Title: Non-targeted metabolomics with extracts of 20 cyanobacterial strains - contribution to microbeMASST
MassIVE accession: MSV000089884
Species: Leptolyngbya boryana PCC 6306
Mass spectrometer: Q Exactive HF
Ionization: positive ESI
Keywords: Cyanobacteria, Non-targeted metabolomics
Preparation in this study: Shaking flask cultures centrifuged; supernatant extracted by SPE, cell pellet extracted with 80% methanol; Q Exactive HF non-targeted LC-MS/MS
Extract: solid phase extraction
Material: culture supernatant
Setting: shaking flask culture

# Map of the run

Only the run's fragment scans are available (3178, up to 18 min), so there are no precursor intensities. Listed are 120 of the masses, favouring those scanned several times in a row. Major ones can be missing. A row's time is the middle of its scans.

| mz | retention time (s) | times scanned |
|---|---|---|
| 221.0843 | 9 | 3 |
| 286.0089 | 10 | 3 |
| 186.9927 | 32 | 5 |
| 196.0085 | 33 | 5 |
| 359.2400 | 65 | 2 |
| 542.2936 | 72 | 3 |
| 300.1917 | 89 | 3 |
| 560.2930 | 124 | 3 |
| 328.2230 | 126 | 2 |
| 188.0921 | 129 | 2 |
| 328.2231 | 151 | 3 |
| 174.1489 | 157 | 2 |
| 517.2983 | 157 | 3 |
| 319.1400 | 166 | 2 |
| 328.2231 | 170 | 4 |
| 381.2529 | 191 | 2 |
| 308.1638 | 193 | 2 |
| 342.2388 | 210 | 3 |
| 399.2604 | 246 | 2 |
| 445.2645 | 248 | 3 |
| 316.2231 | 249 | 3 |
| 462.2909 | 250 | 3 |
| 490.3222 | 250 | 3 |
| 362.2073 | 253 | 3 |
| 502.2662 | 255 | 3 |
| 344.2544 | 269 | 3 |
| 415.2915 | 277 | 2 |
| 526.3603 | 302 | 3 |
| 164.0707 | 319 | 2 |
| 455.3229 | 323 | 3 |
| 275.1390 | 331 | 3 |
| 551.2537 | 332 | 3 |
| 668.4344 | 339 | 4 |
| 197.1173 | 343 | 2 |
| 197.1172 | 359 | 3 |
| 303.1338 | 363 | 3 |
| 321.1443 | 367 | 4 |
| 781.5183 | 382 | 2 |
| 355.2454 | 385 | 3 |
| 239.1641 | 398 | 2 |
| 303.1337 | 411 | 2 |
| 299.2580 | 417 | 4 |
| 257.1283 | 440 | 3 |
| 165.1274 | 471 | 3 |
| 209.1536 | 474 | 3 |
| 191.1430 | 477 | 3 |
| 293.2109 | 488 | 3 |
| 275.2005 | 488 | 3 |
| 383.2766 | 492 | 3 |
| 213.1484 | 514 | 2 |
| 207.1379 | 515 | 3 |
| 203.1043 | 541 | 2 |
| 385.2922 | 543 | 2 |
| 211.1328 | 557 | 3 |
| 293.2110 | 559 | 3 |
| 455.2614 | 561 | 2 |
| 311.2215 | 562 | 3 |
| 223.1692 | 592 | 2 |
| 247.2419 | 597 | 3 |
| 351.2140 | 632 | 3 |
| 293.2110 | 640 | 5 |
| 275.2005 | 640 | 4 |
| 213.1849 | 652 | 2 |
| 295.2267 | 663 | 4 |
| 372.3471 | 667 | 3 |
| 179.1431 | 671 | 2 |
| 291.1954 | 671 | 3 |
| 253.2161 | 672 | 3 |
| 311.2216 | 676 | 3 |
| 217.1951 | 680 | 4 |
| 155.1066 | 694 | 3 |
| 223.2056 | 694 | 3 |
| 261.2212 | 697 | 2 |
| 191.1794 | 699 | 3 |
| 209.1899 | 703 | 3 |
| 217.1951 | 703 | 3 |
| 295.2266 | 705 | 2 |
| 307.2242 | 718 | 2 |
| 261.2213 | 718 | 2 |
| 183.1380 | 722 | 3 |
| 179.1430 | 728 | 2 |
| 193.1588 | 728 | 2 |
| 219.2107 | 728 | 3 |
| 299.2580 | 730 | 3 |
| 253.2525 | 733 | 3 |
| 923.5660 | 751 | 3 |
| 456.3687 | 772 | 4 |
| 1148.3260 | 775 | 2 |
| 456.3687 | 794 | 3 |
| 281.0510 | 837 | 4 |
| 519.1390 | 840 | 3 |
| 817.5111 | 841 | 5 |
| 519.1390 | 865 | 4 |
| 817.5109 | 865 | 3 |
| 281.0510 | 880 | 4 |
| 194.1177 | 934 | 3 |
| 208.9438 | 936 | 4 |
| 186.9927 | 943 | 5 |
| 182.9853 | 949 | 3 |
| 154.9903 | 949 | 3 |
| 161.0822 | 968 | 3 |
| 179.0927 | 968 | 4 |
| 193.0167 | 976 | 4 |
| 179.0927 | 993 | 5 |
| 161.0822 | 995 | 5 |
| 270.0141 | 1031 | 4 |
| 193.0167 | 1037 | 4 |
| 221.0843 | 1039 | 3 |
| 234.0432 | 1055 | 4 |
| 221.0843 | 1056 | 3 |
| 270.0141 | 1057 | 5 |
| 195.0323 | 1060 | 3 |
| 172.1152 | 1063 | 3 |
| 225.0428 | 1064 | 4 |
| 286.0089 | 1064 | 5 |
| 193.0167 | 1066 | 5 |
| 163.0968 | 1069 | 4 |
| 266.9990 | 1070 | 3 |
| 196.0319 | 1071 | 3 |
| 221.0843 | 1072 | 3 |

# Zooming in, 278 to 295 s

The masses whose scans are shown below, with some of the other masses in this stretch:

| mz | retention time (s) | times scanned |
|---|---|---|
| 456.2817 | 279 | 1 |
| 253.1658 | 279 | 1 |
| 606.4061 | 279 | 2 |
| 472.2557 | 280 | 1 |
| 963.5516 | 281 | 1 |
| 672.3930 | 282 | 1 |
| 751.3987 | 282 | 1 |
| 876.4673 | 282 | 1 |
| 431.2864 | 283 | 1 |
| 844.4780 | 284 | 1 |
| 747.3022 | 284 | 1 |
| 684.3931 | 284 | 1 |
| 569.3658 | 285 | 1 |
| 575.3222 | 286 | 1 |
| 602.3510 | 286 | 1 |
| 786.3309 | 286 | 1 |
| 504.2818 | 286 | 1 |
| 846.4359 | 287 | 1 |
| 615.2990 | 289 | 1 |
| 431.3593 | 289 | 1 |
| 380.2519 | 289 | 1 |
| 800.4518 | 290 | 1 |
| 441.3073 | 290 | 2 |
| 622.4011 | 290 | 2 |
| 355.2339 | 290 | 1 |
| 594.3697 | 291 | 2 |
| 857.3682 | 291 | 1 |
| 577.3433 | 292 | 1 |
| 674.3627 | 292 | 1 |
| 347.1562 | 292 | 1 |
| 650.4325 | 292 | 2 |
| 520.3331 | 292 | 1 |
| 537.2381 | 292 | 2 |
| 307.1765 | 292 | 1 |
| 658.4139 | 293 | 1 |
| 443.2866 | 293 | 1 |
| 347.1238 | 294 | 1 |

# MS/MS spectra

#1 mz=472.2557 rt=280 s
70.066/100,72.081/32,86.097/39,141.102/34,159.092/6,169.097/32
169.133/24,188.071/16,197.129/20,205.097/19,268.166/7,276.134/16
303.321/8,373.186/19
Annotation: Fragments with one fitting formula: 159.092 C10H11N2+, 141.102 C7H13N2O+, 86.097 C5H12N+, 72.081 C4H10N+, 70.066 C4H8N+. Possible markers: 86.097 (leucine or isoleucine immonium), 70.066 (proline immonium).

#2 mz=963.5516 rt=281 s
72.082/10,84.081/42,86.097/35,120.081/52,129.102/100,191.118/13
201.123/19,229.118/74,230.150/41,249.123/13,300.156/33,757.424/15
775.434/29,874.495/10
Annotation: [M+H]+ of C45H74N10O13; probably CCC(C)C(NC(=O)C(N)CO)C(=O)NC(C(=O)NC(CC(N)=O)C(=O)NC(Cc1ccccc1)C(=O)NC(CCC(=O)O)C(=O)NC(CCCCN)C(=O)NC(CC(C)C)C(=O)O)C(C)CC or a near isomer. (p = 0.71).
Peak assignments:
  m/z 72.082 C4H10N+
  m/z 84.081 C5H10N+
  m/z 86.097 C5H12N+
  m/z 120.081 C8H10N+
  m/z 129.102 C6H13N2O+
  m/z 191.118 C11H15N2O+
  m/z 201.123 C9H17N2O3+
  m/z 229.118 C10H17N2O4+
  m/z 230.150 C10H20N3O3+
  m/z 249.123 C13H17N2O3+
  m/z 300.156 C13H22N3O5+
  m/z 775.434 C32H59N10O12+ loss of C13H16O
  m/z 874.495 C43H68N7O12+ loss of C2H7N3O

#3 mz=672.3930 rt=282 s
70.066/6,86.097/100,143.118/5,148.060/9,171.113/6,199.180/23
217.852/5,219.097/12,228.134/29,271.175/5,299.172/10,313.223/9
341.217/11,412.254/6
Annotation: Fragments with one fitting formula: 171.113 C8H15N2O2+, 86.097 C5H12N+, 70.066 C4H8N+. Possible markers: 86.097 (leucine or isoleucine immonium).

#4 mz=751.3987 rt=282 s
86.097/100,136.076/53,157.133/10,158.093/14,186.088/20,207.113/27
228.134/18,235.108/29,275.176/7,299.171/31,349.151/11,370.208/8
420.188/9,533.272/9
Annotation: Fragments with one fitting formula: 158.093 C6H12N3O2+, 136.076 C8H10NO+, 86.097 C5H12N+. Possible markers: 136.076 (tyrosine immonium), 86.097 (leucine or isoleucine immonium).

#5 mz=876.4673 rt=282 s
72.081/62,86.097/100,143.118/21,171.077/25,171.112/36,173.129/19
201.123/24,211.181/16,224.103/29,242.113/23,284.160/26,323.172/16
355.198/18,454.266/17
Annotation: Fragments with one fitting formula: 173.129 C8H17N2O2+, 171.077 C7H11N2O3+, 143.118 C7H15N2O+, 86.097 C5H12N+, 72.081 C4H10N+. Possible markers: 86.097 (leucine or isoleucine immonium).

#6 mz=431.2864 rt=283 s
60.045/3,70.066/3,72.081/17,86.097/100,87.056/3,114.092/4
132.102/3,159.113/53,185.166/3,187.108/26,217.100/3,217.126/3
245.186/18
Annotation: Ion C20H39N4O6+, likely [M+H]+ of C20H38N4O6; structure open. (p = 0.94).
Peak assignments:
  m/z 72.081 C4H10N+
  m/z 86.097 C5H12N+
  m/z 114.092 C6H12NO+
  m/z 159.113 C7H15N2O2+
  m/z 187.108 C8H15N2O3+
  m/z 245.186 C12H25N2O3+ loss of C8H14N2O3

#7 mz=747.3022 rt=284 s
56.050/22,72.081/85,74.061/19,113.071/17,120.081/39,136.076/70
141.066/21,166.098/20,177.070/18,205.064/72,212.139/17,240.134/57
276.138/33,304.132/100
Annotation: Tentative formulas, best first: C32H41F2N10O9+, score 0.85. Top candidate: [M+H]+ of C32H40F2N10O9. If C32H41F2N10O9+: fragments: 166.098 C8H12N3O+, 141.066 C6H9N2O2+, 136.076 C8H10NO+, 120.081 C8H10N+, 113.071 C5H9N2O+, 74.061 C3H8NO+, 72.081 C4H10N+, 56.050 C3H6N+.

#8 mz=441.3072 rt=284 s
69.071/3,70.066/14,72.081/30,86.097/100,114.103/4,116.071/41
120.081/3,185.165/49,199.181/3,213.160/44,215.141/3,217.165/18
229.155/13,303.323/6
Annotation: Ion C22H41N4O5+, likely [M+H]+ of C22H40N4O5; structure open. (p = 0.98).
Peak assignments:
  m/z 70.066 C4H8N+
  m/z 72.081 C4H10N+
  m/z 86.097 C5H12N+
  m/z 114.103 C5H12N3+
  m/z 116.071 C5H10NO2+
  m/z 185.165 C10H21N2O+
  m/z 213.160 C11H21N2O2+
  m/z 229.155 C11H21N2O3+

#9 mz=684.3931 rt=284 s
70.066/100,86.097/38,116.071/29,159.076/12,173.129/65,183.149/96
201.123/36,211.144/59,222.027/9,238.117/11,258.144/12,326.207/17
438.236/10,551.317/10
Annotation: Fragments with one fitting formula: 173.129 C8H17N2O2+, 116.071 C5H10NO2+, 86.097 C5H12N+, 70.066 C4H8N+. Possible markers: 86.097 (leucine or isoleucine immonium), 70.066 (proline immonium).

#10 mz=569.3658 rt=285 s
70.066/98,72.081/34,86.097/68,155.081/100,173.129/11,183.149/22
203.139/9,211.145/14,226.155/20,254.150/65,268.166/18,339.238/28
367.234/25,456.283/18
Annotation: Best ion formula, uncertain: C27H49N6O7+. (p = 0.74).
Peak assignments:
  m/z 70.066 C4H8N+
  m/z 72.081 C4H10N+
  m/z 86.097 C5H12N+
  m/z 155.081 C7H11N2O2+
  m/z 173.129 C8H17N2O2+
  m/z 183.149 C10H19N2O+
  m/z 203.139 C9H19N2O3+
  m/z 211.145 C11H19N2O2+
  m/z 226.155 C11H20N3O2+
  m/z 254.150 C12H20N3O3+
  m/z 268.166 C13H22N3O3+
  m/z 339.238 C16H35O7+
  m/z 367.234 C18H31N4O4+
  m/z 456.283 C21H38N5O6+ loss of C6H11NO

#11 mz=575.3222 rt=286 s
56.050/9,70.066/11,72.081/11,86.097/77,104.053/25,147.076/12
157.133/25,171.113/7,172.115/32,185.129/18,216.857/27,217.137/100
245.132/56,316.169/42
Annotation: Fragments with one fitting formula: 171.113 C8H15N2O2+, 147.076 C5H11N2O3+, 86.097 C5H12N+, 72.081 C4H10N+. Possible markers: 86.097 (leucine or isoleucine immonium).

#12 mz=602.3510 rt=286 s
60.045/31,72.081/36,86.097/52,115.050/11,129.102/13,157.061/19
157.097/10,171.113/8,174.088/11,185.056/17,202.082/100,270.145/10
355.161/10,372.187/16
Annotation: Fragments with one fitting formula: 174.088 C6H12N3O3+, 171.113 C8H15N2O2+, 157.097 C7H13N2O2+, 157.061 C6H9N2O3+, 129.102 C6H13N2O+, 115.050 C4H7N2O2+, 86.097 C5H12N+, 72.081 C4H10N+.

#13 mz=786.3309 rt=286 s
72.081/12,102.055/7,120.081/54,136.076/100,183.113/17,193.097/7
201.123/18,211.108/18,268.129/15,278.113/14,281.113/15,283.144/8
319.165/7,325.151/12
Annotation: Fragments with one fitting formula: 136.076 C8H10NO+, 120.081 C8H10N+, 102.055 C4H8NO2+, 72.081 C4H10N+. Possible markers: 136.076 (tyrosine immonium), 120.081 (phenylalanine immonium).

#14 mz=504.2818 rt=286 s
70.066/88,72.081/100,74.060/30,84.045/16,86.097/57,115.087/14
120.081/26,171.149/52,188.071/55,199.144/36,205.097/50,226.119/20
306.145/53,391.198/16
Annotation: Ion C25H38N5O6+, likely [M+H]+ of C25H37N5O6; structure open. (p = 0.79).
Structure candidates for C25H37N5O6 [M+H]+, most likely first:
  CC(C)C(N)C(=O)NC(C(=O)NC(C(=O)NC(Cc1c[nH]c2ccccc12)C(=O)O)C(C)O)C(C)C (in silico) 10%
  CCC(C)C(N)C(=O)NC(CO)C(=O)NC(C(=O)NC(Cc1c[nH]c2ccccc12)C(=O)O)C(C)C (in silico) 5%
  something else 85%
Peak assignments:
  m/z 70.066 C4H8N+
  m/z 72.081 C4H10N+
  m/z 74.060 C3H8NO+
  m/z 84.045 C4H6NO+
  m/z 86.097 C5H12N+
  m/z 115.087 C5H11N2O+
  m/z 120.081 C8H10N+
  m/z 171.149 C9H19N2O+
  m/z 188.071 C11H10NO2+
  m/z 199.144 C10H19N2O2+
  m/z 205.097 C11H13N2O2+
  m/z 226.119 C10H16N3O3+
  m/z 391.198 C19H27N4O5+ loss of C6H11NO

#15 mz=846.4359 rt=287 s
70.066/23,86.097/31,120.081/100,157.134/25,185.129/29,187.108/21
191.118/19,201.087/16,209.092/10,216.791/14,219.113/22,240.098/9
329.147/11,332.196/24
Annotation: Fragments with one fitting formula: 157.134 C8H17N2O+, 120.081 C8H10N+, 86.097 C5H12N+. Possible markers: 120.081 (phenylalanine immonium), 86.097 (leucine or isoleucine immonium).

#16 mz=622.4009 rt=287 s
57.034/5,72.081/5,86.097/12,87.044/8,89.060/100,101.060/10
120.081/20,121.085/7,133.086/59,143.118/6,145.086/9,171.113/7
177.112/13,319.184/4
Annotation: The ion is C27H60NO14+. (p = 0.92).
Peak assignments:
  m/z 57.034 C3H5O+
  m/z 87.044 C4H7O2+
  m/z 89.060 C4H9O2+
  m/z 101.060 C5H9O2+
  m/z 133.086 C6H13O3+
  m/z 145.086 C7H13O3+
  m/z 177.112 C8H17O4+

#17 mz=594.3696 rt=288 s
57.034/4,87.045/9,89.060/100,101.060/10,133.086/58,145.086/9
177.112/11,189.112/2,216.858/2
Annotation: Ion C25H56NO14+, likely [M+NH4]+ of C25H52O14; structure open. (p = 0.97).
Structure candidates for C25H52O14 [M+NH4]+, most likely first:
  OCCOCCOCCOCCOCCOCCOCC(O)COCCOCCOCCOCCOCCO (in silico) 7%
  OCCOCCOCCOCCOCCOCCOCCOCCOCCOCCOCCOCC(O)CO (in silico) 5%
  COC(O)COCCOCCOCCOCCOCCOCCOCCOCCOCCOCCOCCO 4%
  OCCOCCOCCOCCOCCOCCOCCOCC(O)COCCOCCOCCOCCO (in silico) 3%
  something else 81%
Peak assignments:
  m/z 87.045 C4H7O2+
  m/z 89.060 C4H9O2+
  m/z 101.060 C5H9O2+
  m/z 133.086 C6H13O3+
  m/z 145.086 C7H13O3+
  m/z 177.112 C8H17O4+

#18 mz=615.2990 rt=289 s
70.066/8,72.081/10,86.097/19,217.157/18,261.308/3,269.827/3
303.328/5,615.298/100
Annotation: Elutes with scan 17, and the two masses fit one molecule, C25H52O14, as [M+NH4]+ there and [M+K]+ here. Without that clue: Fragments with one fitting formula: 86.097 C5H12N+, 72.081 C4H10N+, 70.066 C4H8N+. Possible markers: 86.097 (leucine or isoleucine immonium), 70.066 (proline immonium).

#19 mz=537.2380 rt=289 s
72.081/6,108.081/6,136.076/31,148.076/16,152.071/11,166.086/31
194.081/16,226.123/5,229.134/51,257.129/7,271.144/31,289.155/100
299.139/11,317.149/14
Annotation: Fragments with one fitting formula: 152.071 C8H10NO2+, 148.076 C9H10NO+, 136.076 C8H10NO+, 108.081 C7H10N+, 72.081 C4H10N+. Possible markers: 136.076 (tyrosine immonium).

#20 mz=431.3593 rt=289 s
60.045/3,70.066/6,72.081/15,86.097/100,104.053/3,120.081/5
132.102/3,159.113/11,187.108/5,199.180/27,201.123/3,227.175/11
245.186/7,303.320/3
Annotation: Fragments with one fitting formula: 159.113 C7H15N2O2+, 120.081 C8H10N+, 86.097 C5H12N+, 72.081 C4H10N+, 70.066 C4H8N+. Possible markers: 86.097 (leucine or isoleucine immonium).

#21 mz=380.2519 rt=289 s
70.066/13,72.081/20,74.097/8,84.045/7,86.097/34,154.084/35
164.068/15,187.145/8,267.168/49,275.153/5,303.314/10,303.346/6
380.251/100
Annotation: Ion C18H35N3NaO4+, likely [M+Na]+ of C18H35N3O4; structure open. (p = 0.87).
Peak assignments:
  m/z 70.066 C4H8N+
  m/z 72.081 C4H10N+
  m/z 74.097 C4H12N+
  m/z 84.045 C4H6NO+
  m/z 86.097 C5H12N+
  m/z 154.084 C6H13NNaO2+
  m/z 164.068 C7H11NNaO2+
  m/z 187.145 C9H19N2O2+ loss of C9H16NNaO2
  m/z 267.168 C12H24N2NaO3+ loss of C6H11NO
  m/z 380.251 precursor

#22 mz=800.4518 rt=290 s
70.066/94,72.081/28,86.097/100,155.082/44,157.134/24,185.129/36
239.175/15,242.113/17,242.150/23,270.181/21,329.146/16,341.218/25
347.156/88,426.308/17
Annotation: Fragments with one fitting formula: 155.082 C7H11N2O2+, 86.097 C5H12N+, 72.081 C4H10N+, 70.066 C4H8N+. Possible markers: 86.097 (leucine or isoleucine immonium), 70.066 (proline immonium).

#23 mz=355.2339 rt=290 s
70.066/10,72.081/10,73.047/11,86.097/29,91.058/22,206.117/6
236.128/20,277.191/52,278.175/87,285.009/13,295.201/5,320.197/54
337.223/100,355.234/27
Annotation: Ion C17H31N4O4+, likely [M+H]+ of C17H30N4O4; structure open.

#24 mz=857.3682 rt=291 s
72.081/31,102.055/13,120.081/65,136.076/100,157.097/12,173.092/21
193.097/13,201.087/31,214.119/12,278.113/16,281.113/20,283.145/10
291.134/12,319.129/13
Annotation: Fragments with one fitting formula: 173.092 C7H13N2O3+, 136.076 C8H10NO+, 120.081 C8H10N+, 102.055 C4H8NO2+, 72.081 C4H10N+. Possible markers: 136.076 (tyrosine immonium), 120.081 (phenylalanine immonium).

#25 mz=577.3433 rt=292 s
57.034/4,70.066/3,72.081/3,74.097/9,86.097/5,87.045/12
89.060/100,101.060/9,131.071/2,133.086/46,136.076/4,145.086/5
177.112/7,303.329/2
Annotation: Comes out with scan 17, and together they fit one molecule, C25H52O14, as [M+NH4]+ there and [M+H]+ here. So this ion is probably C25H53O14+.
Peak assignments:
  m/z 57.034 C3H5O+
  m/z 87.045 C4H7O2+
  m/z 89.060 C4H9O2+
  m/z 101.060 C5H9O2+
  m/z 133.086 C6H13O3+
  m/z 145.086 C7H13O3+
  m/z 177.112 C8H17O4+

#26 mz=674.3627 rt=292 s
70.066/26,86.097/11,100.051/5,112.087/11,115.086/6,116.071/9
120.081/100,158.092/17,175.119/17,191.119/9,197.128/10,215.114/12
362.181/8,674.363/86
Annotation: Fragments with one fitting formula: 120.081 C8H10N+, 116.071 C5H10NO2+, 112.087 C5H10N3+, 100.051 C3H6N3O+, 86.097 C5H12N+, 70.066 C4H8N+. Possible markers: 120.081 (phenylalanine immonium), 70.066 (proline immonium).

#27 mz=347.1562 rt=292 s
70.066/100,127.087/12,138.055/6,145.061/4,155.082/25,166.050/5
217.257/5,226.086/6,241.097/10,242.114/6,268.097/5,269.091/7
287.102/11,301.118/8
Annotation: Ion C13H23N4O7+, likely [M+H]+ of C13H22N4O7; structure open. (p = 0.95).
Structure candidates for C13H22N4O7 [M+H]+, most likely first:
  O=C(CNC(=O)C1CCCN1)NC(CO)C(=O)NC(CO)C(=O)O (in silico) 21%
  something else 79%
Peak assignments:
  m/z 70.066 C4H8N+
  m/z 127.087 C6H11N2O+
  m/z 138.055 C7H8NO2+
  m/z 145.061 C5H9N2O3+
  m/z 155.082 C7H11N2O2+ loss of C6H12N2O5
  m/z 166.050 C8H8NO3+ loss of C5H15N3O4
  m/z 242.114 C10H16N3O4+ loss of C3H7NO3

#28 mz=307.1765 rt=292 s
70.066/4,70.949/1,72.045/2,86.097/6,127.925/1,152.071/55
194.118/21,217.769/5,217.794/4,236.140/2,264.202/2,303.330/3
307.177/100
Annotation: Fragments with one fitting formula: 152.071 C8H10NO2+, 86.097 C5H12N+, 70.066 C4H8N+.

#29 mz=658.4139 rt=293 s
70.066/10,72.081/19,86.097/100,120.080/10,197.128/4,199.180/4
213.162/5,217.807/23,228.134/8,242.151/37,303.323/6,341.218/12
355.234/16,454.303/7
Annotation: Best ion formula, uncertain: C30H56N7O9+. Another ion of the same compound would help confirm this. (p = 0.72).
Peak assignments:
  m/z 70.066 C4H8N+
  m/z 72.081 C4H10N+
  m/z 86.097 C5H12N+
  m/z 120.080 C8H10N+
  m/z 197.128 C10H17N2O2+
  m/z 199.180 C11H23N2O+
  m/z 228.134 C10H18N3O3+
  m/z 242.151 C11H20N3O3+
  m/z 303.323 C15H39N6+
  m/z 341.218 C15H33O8+

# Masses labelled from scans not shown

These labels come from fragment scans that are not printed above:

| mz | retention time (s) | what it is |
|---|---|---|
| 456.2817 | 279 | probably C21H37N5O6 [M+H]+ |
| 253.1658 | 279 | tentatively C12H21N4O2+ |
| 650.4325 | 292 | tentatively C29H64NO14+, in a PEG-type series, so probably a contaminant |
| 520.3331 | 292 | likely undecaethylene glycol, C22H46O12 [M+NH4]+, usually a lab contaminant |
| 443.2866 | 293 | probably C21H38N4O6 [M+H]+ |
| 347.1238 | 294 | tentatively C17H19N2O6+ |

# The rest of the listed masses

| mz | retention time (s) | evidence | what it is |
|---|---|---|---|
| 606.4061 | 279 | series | probably an ethoxylated polymer, in a series 44.026 Da apart in neutral mass |
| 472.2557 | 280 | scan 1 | unassigned |
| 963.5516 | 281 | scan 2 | likely CCC(C)C(NC(=O)C(N)CO)C(=O)NC(C(=O)NC(CC(N)=O)C(=O)NC(Cc1ccccc1)C(=O)NC(CCC(=O)O)C(=O)NC(CCCCN)C(=O)NC(CC(C)C)C(=O)O)C(C)CC or an isomer, C45H74N10O13 [M+H]+ |
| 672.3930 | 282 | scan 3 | unassigned |
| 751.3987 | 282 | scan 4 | unassigned |
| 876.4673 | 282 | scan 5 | unassigned |
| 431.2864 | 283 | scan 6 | probably C20H38N4O6 [M+H]+ |
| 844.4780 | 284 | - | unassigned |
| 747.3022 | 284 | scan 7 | unassigned |
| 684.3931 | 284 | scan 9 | unassigned |
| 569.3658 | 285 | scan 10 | tentatively C27H49N6O7+ |
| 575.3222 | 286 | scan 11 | unassigned |
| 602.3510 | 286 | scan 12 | unassigned |
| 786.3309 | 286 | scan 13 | unassigned |
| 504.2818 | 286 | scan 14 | probably C25H37N5O6 [M+H]+ |
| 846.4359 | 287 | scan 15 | unassigned |
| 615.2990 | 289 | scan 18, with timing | probably [M+K]+ of the molecule that gives 594.3697 (C25H52O14), in a PEG-type series, so probably a contaminant |
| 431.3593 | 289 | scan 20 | unassigned |
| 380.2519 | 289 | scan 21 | probably C18H35N3O4 [M+Na]+ |
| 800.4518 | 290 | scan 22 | unassigned |
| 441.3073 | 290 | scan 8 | probably C22H40N4O5 [M+H]+ |
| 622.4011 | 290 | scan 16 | C27H60NO14+, in a PEG-type series, so probably a contaminant |
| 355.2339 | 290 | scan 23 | probably C17H30N4O4 [M+H]+ |
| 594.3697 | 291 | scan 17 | probably C25H52O14 [M+NH4]+, in a PEG-type series, so probably a contaminant |
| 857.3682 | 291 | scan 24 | unassigned |
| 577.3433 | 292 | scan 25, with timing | probably [M+H]+ of the molecule that gives 594.3697 (C25H52O14), in a PEG-type series, so probably a contaminant |
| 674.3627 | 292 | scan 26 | unassigned |
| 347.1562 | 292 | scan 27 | probably C13H22N4O7 [M+H]+ |
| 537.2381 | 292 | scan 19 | unassigned |
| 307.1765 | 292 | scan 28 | unassigned |
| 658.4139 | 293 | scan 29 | tentatively C30H56N7O9+ |

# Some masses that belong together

- At 291 s, 3 masses probably come from one molecule, C25H52O14, in a PEG-type series, so probably a contaminant: 594.3697 [M+NH4]+, 577.3433 [M+H]+ and 615.2990 [M+K]+.